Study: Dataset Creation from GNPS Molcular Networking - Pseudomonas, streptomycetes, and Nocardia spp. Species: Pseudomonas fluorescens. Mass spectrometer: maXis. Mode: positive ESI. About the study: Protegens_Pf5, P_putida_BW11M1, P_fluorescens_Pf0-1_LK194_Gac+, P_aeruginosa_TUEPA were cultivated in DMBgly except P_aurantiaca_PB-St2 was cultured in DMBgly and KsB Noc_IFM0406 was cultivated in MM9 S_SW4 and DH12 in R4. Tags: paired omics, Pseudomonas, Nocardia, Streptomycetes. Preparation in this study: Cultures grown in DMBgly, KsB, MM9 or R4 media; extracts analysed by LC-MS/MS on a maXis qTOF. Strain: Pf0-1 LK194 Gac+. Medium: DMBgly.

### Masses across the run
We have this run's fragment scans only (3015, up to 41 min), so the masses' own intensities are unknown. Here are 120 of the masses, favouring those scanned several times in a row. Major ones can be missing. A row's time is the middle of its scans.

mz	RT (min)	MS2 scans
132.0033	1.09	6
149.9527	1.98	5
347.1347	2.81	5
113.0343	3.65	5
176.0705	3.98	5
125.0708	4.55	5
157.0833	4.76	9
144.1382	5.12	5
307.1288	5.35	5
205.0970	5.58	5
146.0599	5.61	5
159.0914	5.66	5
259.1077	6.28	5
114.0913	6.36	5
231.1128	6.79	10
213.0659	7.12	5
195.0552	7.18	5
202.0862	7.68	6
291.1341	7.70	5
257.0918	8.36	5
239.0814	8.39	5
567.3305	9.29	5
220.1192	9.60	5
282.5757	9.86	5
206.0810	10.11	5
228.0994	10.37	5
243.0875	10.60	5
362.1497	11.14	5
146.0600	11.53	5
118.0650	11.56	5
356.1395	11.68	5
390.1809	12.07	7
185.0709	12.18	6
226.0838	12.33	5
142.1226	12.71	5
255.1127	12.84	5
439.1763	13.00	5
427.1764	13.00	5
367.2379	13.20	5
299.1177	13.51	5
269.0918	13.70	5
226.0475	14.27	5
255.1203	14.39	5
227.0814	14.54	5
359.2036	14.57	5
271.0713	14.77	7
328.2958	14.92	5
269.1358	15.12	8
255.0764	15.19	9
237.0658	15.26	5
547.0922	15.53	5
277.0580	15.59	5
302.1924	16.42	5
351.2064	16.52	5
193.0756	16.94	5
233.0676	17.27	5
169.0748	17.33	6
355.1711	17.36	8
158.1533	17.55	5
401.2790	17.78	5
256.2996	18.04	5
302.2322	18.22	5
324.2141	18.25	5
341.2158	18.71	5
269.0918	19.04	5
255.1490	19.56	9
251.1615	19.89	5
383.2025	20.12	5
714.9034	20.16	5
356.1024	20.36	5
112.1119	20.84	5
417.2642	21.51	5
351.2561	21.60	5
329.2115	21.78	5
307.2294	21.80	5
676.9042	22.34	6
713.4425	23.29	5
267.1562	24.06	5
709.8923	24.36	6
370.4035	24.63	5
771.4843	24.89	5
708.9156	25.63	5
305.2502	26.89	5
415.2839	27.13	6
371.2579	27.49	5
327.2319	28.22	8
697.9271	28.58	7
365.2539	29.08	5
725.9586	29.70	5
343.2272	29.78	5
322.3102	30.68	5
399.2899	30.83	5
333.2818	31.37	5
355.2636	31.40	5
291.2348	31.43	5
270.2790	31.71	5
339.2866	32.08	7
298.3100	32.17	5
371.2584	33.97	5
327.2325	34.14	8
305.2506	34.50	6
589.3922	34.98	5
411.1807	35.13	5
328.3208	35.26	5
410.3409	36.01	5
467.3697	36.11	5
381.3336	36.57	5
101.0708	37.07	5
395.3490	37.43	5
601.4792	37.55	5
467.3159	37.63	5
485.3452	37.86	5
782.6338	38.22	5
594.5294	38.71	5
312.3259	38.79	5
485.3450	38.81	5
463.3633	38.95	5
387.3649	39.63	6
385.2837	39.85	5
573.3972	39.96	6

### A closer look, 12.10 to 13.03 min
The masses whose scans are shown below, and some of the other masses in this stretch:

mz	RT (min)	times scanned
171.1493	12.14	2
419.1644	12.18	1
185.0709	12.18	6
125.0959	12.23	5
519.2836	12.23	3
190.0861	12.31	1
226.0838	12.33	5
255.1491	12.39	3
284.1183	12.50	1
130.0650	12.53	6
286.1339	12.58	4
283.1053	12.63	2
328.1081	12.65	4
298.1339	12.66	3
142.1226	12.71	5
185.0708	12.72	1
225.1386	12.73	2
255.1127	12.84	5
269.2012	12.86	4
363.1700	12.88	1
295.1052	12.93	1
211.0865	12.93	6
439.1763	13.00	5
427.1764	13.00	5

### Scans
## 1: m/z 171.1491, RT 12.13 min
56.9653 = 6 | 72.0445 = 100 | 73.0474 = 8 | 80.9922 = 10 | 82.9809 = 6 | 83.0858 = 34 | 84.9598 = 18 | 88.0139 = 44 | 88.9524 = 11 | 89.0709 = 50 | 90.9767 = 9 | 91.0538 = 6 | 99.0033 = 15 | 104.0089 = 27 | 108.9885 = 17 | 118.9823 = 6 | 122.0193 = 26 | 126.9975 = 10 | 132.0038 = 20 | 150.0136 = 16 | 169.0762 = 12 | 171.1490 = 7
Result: Tentatively 3-Cyclohexyl-1,1-dimethylurea, CN(C)C(=O)NC1CCCCC1 or a related isomer (C9H18N2O, [M+H]+). Some main peaks are unassigned, so the spectrum may be mixed.

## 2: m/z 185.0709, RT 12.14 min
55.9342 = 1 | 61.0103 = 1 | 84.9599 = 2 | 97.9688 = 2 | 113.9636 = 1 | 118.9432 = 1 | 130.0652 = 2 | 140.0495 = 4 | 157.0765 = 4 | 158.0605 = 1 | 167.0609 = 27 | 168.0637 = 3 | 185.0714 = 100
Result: C11H9N2O+; most likely C11H8N2O as [M+H]+. No structure assigned.
Assigned peaks:
130.0652 C9H8N+ loss of C2HNO
140.0495 C10H6N+ loss of CH3NO
157.0765 C10H9N2+ loss of CO
167.0609 C11H7N2+ loss of H2O
185.0714 precursor

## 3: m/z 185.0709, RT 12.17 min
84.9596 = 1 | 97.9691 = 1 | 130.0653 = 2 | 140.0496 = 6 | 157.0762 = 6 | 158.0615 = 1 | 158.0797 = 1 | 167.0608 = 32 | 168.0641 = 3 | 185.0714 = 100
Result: C11H9N2O+; most likely C11H8N2O as [M+H]+. No structure assigned.
Assigned peaks:
130.0653 C9H8N+ loss of C2HNO
140.0496 C10H6N+ loss of CH3NO
157.0762 C10H9N2+ loss of CO
167.0608 C11H7N2+ loss of H2O
185.0714 precursor

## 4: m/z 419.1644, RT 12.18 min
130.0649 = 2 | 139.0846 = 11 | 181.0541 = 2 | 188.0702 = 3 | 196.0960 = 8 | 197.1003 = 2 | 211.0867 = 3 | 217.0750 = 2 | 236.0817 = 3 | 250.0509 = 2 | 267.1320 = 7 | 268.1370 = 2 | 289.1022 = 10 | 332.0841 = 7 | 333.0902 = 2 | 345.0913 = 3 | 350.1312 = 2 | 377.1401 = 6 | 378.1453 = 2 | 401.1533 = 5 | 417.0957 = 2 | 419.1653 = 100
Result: By mass alone: 130.0649 C9H8N+.

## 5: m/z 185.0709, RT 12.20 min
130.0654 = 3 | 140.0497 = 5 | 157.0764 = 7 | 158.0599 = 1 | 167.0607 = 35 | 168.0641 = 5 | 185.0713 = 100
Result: C11H9N2O+; most likely C11H8N2O as [M+H]+. No structure assigned.
Assigned peaks:
130.0654 C9H8N+ loss of C2HNO
140.0497 C10H6N+ loss of CH3NO
157.0764 C10H9N2+ loss of CO
167.0607 C11H7N2+ loss of H2O
185.0713 precursor

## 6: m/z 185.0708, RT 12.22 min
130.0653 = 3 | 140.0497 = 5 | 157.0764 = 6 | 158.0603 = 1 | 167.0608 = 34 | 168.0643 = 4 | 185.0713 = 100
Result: C11H9N2O+; most likely C11H8N2O as [M+H]+. No structure assigned.
Assigned peaks:
130.0653 C9H8N+ loss of C2HNO
140.0497 C10H6N+ loss of CH3NO
157.0764 C10H9N2+ loss of CO
167.0608 C11H7N2+ loss of H2O
185.0713 precursor

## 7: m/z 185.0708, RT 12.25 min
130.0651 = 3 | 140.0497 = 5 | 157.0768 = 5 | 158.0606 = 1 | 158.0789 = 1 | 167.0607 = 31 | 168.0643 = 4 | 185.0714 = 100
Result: C11H9N2O+; most likely C11H8N2O as [M+H]+. No structure assigned.
Assigned peaks:
130.0651 C9H8N+ loss of C2HNO
140.0497 C10H6N+ loss of CH3NO
157.0768 C10H9N2+ loss of CO
167.0607 C11H7N2+ loss of H2O
185.0714 precursor

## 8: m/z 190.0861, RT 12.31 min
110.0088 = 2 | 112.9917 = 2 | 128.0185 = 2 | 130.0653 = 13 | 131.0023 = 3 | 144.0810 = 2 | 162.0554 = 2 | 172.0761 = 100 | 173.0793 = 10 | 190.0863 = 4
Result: Best ion formula, uncertain: C11H12NO2+. The call may need more than this one scan.
Assigned peaks:
130.0653 C9H8N+ loss of C2H4O2
172.0761 C11H10NO+ loss of H2O
190.0863 precursor

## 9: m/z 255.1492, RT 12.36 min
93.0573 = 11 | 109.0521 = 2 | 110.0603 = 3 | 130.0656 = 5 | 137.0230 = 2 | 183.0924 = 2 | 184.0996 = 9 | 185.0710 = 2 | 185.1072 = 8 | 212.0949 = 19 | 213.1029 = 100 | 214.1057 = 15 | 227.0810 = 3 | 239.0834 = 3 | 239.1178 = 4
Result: Composition C16H19N2O+; not identified further.
Assigned peaks:
93.0573 C6H7N+•
130.0656 C9H8N+ loss of C7H11NO
185.1072 C12H13N2+ loss of C4H6O
212.0949 C13H12N2O+•
213.1029 C13H13N2O+ loss of C3H6
239.1178 C15H15N2O+ loss of CH4

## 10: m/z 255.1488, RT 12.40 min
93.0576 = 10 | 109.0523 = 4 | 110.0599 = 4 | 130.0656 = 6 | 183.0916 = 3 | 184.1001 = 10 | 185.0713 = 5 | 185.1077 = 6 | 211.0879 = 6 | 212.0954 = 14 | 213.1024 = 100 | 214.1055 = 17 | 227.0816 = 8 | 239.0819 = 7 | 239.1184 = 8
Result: C16H19N2O+; most likely C16H18N2O as [M+H]+. No structure assigned.
Assigned peaks:
93.0576 C6H7N+•
110.0599 C6H8NO+ loss of C10H11N
130.0656 C9H8N+ loss of C7H11NO
185.0713 C11H9N2O+ loss of C5H10
185.1077 C12H13N2+ loss of C4H6O
211.0879 C13H11N2O+ loss of C3H8
212.0954 C13H12N2O+•
213.1024 C13H13N2O+ loss of C3H6
239.1184 C15H15N2O+ loss of CH4

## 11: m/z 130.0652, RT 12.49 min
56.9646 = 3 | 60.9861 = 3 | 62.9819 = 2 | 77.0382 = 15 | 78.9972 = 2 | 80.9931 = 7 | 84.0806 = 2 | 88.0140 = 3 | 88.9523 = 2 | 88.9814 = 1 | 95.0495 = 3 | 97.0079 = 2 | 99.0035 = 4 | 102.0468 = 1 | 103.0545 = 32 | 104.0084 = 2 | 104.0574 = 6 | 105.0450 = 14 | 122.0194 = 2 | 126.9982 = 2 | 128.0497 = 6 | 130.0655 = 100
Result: Composition C9H8N+; not identified further.
Assigned peaks:
77.0382 C6H5+ loss of C3H3N
103.0545 C8H7+ loss of HCN
130.0655 precursor

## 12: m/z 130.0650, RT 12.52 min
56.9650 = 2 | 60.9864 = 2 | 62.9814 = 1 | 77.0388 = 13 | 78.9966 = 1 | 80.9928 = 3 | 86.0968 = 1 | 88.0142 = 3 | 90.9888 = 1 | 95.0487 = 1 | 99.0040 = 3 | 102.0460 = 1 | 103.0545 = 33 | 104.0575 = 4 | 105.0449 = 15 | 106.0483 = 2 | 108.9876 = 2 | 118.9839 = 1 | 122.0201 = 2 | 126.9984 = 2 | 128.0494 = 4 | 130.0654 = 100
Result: Composition C9H8N+; not identified further.
Assigned peaks:
77.0388 C6H5+ loss of C3H3N
103.0545 C8H7+ loss of HCN
130.0654 precursor

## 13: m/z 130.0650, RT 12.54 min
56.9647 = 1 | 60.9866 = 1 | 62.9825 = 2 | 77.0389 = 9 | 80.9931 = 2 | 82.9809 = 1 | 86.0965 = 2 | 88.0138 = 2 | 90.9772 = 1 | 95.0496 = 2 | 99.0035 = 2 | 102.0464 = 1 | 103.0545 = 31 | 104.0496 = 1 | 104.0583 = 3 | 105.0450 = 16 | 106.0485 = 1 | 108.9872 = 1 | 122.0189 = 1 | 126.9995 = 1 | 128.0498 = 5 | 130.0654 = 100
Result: Composition C9H8N+; not identified further.
Assigned peaks:
77.0389 C6H5+ loss of C3H3N
103.0545 C8H7+ loss of HCN
130.0654 precursor

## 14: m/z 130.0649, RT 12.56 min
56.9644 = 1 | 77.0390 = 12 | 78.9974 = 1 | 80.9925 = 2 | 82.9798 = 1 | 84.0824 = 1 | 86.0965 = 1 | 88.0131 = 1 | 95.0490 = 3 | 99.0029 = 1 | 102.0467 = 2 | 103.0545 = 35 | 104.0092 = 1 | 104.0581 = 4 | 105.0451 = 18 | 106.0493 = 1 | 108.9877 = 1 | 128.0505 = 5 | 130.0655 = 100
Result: Composition C9H8N+; not identified further.
Assigned peaks:
77.0390 C6H5+ loss of C3H3N
103.0545 C8H7+ loss of HCN
130.0655 precursor

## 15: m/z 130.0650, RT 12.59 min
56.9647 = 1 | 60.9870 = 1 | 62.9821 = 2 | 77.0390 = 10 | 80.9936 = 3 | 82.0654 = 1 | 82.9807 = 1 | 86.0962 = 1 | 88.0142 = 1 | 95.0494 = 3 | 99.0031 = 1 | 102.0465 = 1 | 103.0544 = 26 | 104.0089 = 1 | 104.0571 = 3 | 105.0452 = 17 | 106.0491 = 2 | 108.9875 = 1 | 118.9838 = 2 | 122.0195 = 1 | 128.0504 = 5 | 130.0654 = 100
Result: Composition C9H8N+; not identified further.
Assigned peaks:
77.0390 C6H5+ loss of C3H3N
103.0544 C8H7+ loss of HCN
130.0654 precursor

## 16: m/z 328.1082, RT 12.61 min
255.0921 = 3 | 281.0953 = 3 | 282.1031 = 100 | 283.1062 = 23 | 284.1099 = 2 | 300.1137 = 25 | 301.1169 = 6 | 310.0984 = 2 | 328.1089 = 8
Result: C20H14N3O2+; most likely C20H13N3O2 as [M+H]+. No structure assigned.
Chance of each structure for C20H13N3O2 [M+H]+:
1-(1H-indol-3-yl)-9H-pyrido[3,4-b]indole-3-carboxylic acid, O=C(O)c1cc2c([nH]c3ccccc32)c(-c2c[nH]c3ccccc23)n1, p=45%
Bisindolylmaleimide, O=C1N=C(O)C(c2c[nH]c3ccccc23)=C1c1c[nH]c2ccccc12, p=7%
5,8-diphenylpyrido[3,4-d]pyridazine-7-carboxylic acid, O=C(O)c1nc(-c2ccccc2)c2cnncc2c1-c1ccccc1, p=5%
O=C1NC(O)c2c1c1c3ccccc3[nH]c1c1[nH]c3ccccc3c21, p=3%
something else, p=40%
Assigned peaks:
282.1031 C19H12N3+ loss of CH2O2
300.1137 C19H14N3O+ loss of CO
328.1089 precursor

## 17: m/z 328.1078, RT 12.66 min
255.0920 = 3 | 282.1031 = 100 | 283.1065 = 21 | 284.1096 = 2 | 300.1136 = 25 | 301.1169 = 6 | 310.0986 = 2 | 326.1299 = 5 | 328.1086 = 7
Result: C20H14N3O2+; most likely C20H13N3O2 as [M+H]+. No structure assigned.
Chance of each structure for C20H13N3O2 [M+H]+:
1-(1H-indol-3-yl)-9H-pyrido[3,4-b]indole-3-carboxylic acid, O=C(O)c1cc2c([nH]c3ccccc32)c(-c2c[nH]c3ccccc23)n1, p=45%
Bisindolylmaleimide, O=C1N=C(O)C(c2c[nH]c3ccccc23)=C1c1c[nH]c2ccccc12, p=7%
5,8-diphenylpyrido[3,4-d]pyridazine-7-carboxylic acid, O=C(O)c1nc(-c2ccccc2)c2cnncc2c1-c1ccccc1, p=5%
O=C1NC(O)c2c1c1c3ccccc3[nH]c1c1[nH]c3ccccc3c21, p=3%
something else, p=40%
Assigned peaks:
282.1031 C19H12N3+ loss of CH2O2
300.1136 C19H14N3O+ loss of CO
328.1086 precursor

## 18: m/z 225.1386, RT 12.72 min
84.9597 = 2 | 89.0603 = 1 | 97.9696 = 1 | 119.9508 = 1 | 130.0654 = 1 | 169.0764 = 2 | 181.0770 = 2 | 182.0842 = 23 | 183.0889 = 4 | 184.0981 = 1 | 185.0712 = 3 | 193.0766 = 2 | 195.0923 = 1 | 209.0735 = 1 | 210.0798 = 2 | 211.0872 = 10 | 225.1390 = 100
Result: C15H17N2+; most likely C15H16N2 as [M+H]+. No structure assigned.
Chance of each structure for C15H16N2 [M+H]+:
1-butyl-9H-pyrido[3,4-b]indole, CCCCc1nccc2c1[nH]c1ccccc12, p=11%
1-(2-methylpropyl)-9H-pyrido[3,4-b]indole, CC(C)Cc1nccc2c1[nH]c1ccccc12, p=10%
Marinoquinoline B, CC(C)Cc1nc2ccccc2c2cc[nH]c12, p=3%
something else, p=76%
Assigned peaks:
169.0764 C11H9N2+ loss of C4H8
181.0770 C12H9N2+ loss of C3H8
182.0842 C12H10N2+•
195.0923 C13H11N2+ loss of C2H6
225.1390 precursor

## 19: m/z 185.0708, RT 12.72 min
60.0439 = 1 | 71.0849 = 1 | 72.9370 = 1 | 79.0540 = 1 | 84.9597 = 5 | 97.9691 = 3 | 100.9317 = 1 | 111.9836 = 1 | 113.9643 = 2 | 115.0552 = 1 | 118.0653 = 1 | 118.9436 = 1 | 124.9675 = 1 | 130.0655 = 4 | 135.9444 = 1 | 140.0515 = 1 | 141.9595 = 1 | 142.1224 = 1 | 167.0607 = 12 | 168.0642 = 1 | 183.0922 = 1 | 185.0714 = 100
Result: C11H9N2O+; most likely C11H8N2O as [M+H]+. No structure assigned.
Chance of each structure for C11H8N2O [M+H]+:
Oc1cc2cccnc2c2[nH]ccc12 (in silico), p=7%
N#Cc1c(O)cc(N)c2ccccc12 (in silico), p=6%
something else, p=87%
Assigned peaks:
115.0552 C9H7+ loss of C2H2N2O
118.0653 C8H8N+ loss of C3HNO
130.0655 C9H8N+ loss of C2HNO
167.0607 C11H7N2+ loss of H2O
185.0714 precursor

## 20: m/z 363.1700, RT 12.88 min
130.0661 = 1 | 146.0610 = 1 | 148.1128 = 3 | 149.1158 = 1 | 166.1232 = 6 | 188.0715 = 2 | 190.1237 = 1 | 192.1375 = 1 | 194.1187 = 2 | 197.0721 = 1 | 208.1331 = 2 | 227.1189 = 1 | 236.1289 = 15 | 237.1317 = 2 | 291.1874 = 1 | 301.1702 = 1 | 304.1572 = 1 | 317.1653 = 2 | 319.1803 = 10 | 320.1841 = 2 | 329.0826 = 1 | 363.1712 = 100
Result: C22H23N2O3+; most likely C22H22N2O3 as [M+H]+. No structure assigned.
Assigned peaks:
130.0661 C9H8N+
146.0610 C9H8NO+
148.1128 C10H14N+
166.1232 C10H16NO+ loss of C12H7NO2
188.0715 C11H10NO2+ loss of C11H13NO
190.1237 C12H16NO+ loss of C10H7NO2
194.1187 C11H16NO2+ loss of C11H7NO
197.0721 C12H9N2O+ loss of C10H14O2
208.1331 C12H18NO2+ loss of C10H5NO
227.1189 C14H15N2O+ loss of C8H8O2
236.1289 C13H18NO3+ loss of C9H5N
291.1874 C20H23N2+ loss of C2O3
301.1702 C21H21N2+ loss of CH2O3
317.1653 C21H21N2O+ loss of CH2O2
319.1803 C21H23N2O+ loss of CO2
363.1712 precursor

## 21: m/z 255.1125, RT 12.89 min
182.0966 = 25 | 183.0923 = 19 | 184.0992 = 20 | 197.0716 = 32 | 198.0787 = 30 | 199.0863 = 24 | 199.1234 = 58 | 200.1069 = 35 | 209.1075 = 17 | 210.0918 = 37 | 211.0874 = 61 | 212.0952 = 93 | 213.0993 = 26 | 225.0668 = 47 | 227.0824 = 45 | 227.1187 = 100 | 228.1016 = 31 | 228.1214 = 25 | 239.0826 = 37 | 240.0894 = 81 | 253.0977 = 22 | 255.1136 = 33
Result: Composition C15H15N2O2+; not identified further.
Assigned peaks:
182.0966 C13H12N+ loss of C2H3NO2
183.0923 C12H11N2+ loss of C3H4O2
184.0992 C12H12N2+•
197.0716 C12H9N2O+ loss of C3H6O
198.0787 C12H10N2O+•
199.0863 C12H11N2O+ loss of C3H4O
199.1234 C13H15N2+ loss of C2O2
200.1069 C13H14NO+ loss of C2HNO
209.1075 C14H13N2+ loss of CH2O2
210.0918 C14H12NO+ loss of CH3NO
211.0874 C13H11N2O+ loss of C2H4O
212.0952 C13H12N2O+•
225.0668 C13H9N2O2+ loss of C2H6
227.0824 C13H11N2O2+ loss of C2H4
227.1187 C14H15N2O+ loss of CO
228.1016 C14H14NO2+ loss of HCN
239.0826 C14H11N2O2+ loss of CH4
240.0894 C14H12N2O2+•
255.1136 precursor

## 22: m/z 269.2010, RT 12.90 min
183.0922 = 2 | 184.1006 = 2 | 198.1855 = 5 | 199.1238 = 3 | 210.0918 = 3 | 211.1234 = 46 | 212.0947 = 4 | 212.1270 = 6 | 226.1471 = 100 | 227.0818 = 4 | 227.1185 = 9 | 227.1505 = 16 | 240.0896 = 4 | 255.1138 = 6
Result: Best ion formula, uncertain: C18H25N2+. The call may need more than this one scan.
Chance of each structure for C18H24N2 [M+H]+:
6PPD, CC(C)CC(C)Nc1ccc(Nc2ccccc2)cc1, p=36%
N-(4-Methylpentan-2-yl)-N-phenylbenzene-1,4-diamine, CC(C)CC(C)N(c1ccccc1)c1ccc(N)cc1, p=4%
something else, p=60%
Assigned peaks:
211.1234 C14H15N2+ loss of C4H10
226.1471 C15H18N2+•

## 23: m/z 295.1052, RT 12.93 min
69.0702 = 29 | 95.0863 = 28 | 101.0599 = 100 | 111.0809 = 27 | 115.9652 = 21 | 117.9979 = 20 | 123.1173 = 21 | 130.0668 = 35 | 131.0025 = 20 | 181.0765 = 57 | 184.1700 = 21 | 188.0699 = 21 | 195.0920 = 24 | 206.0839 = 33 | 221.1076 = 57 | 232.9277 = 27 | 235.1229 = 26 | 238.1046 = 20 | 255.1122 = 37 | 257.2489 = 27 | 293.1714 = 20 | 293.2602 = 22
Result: By mass alone: 111.0809 C7H11O+, 101.0599 C5H9O2+, 95.0863 C7H11+, 69.0702 C5H9+.

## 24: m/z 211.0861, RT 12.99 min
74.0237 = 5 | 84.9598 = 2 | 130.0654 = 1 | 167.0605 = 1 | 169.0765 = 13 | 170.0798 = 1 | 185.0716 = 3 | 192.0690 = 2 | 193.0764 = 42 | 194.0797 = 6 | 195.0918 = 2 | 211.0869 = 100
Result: Composition C13H11N2O+; not identified further. Class: Harmala alkaloids.
Assigned peaks:
169.0765 C11H9N2+ loss of C2H2O
185.0716 C11H9N2O+ loss of C2H2
193.0764 C13H9N2+ loss of H2O
211.0869 precursor

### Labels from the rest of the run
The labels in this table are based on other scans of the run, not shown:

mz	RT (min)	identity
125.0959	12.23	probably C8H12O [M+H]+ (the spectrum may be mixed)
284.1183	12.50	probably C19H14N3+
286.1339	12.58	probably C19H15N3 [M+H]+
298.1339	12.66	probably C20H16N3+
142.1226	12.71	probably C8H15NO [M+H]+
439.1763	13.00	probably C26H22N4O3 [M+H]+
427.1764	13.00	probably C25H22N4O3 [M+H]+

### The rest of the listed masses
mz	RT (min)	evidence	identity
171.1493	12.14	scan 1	tentatively 3-Cyclohexyl-1,1-dimethylurea or an isomer, C9H18N2O [M+H]+ (the spectrum may be mixed)
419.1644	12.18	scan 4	unlabelled
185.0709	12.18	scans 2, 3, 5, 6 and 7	probably C11H8N2O [M+H]+
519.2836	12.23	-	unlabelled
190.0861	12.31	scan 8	tentatively C11H12NO2+
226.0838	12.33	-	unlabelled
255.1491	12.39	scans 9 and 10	probably C16H18N2O [M+H]+
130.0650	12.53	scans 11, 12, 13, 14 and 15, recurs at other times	C9H8N+ (perhaps background, or a peak's tail)
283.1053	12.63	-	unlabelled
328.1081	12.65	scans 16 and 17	probably C20H13N3O2 [M+H]+
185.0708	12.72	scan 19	probably C11H8N2O [M+H]+
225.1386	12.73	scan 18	probably C15H16N2 [M+H]+
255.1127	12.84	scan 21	C15H15N2O2+
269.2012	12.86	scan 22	tentatively C18H25N2+
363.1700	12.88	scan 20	probably C22H22N2O3 [M+H]+
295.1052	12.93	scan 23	unlabelled
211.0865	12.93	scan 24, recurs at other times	C13H11N2O+ (perhaps background, or a peak's tail)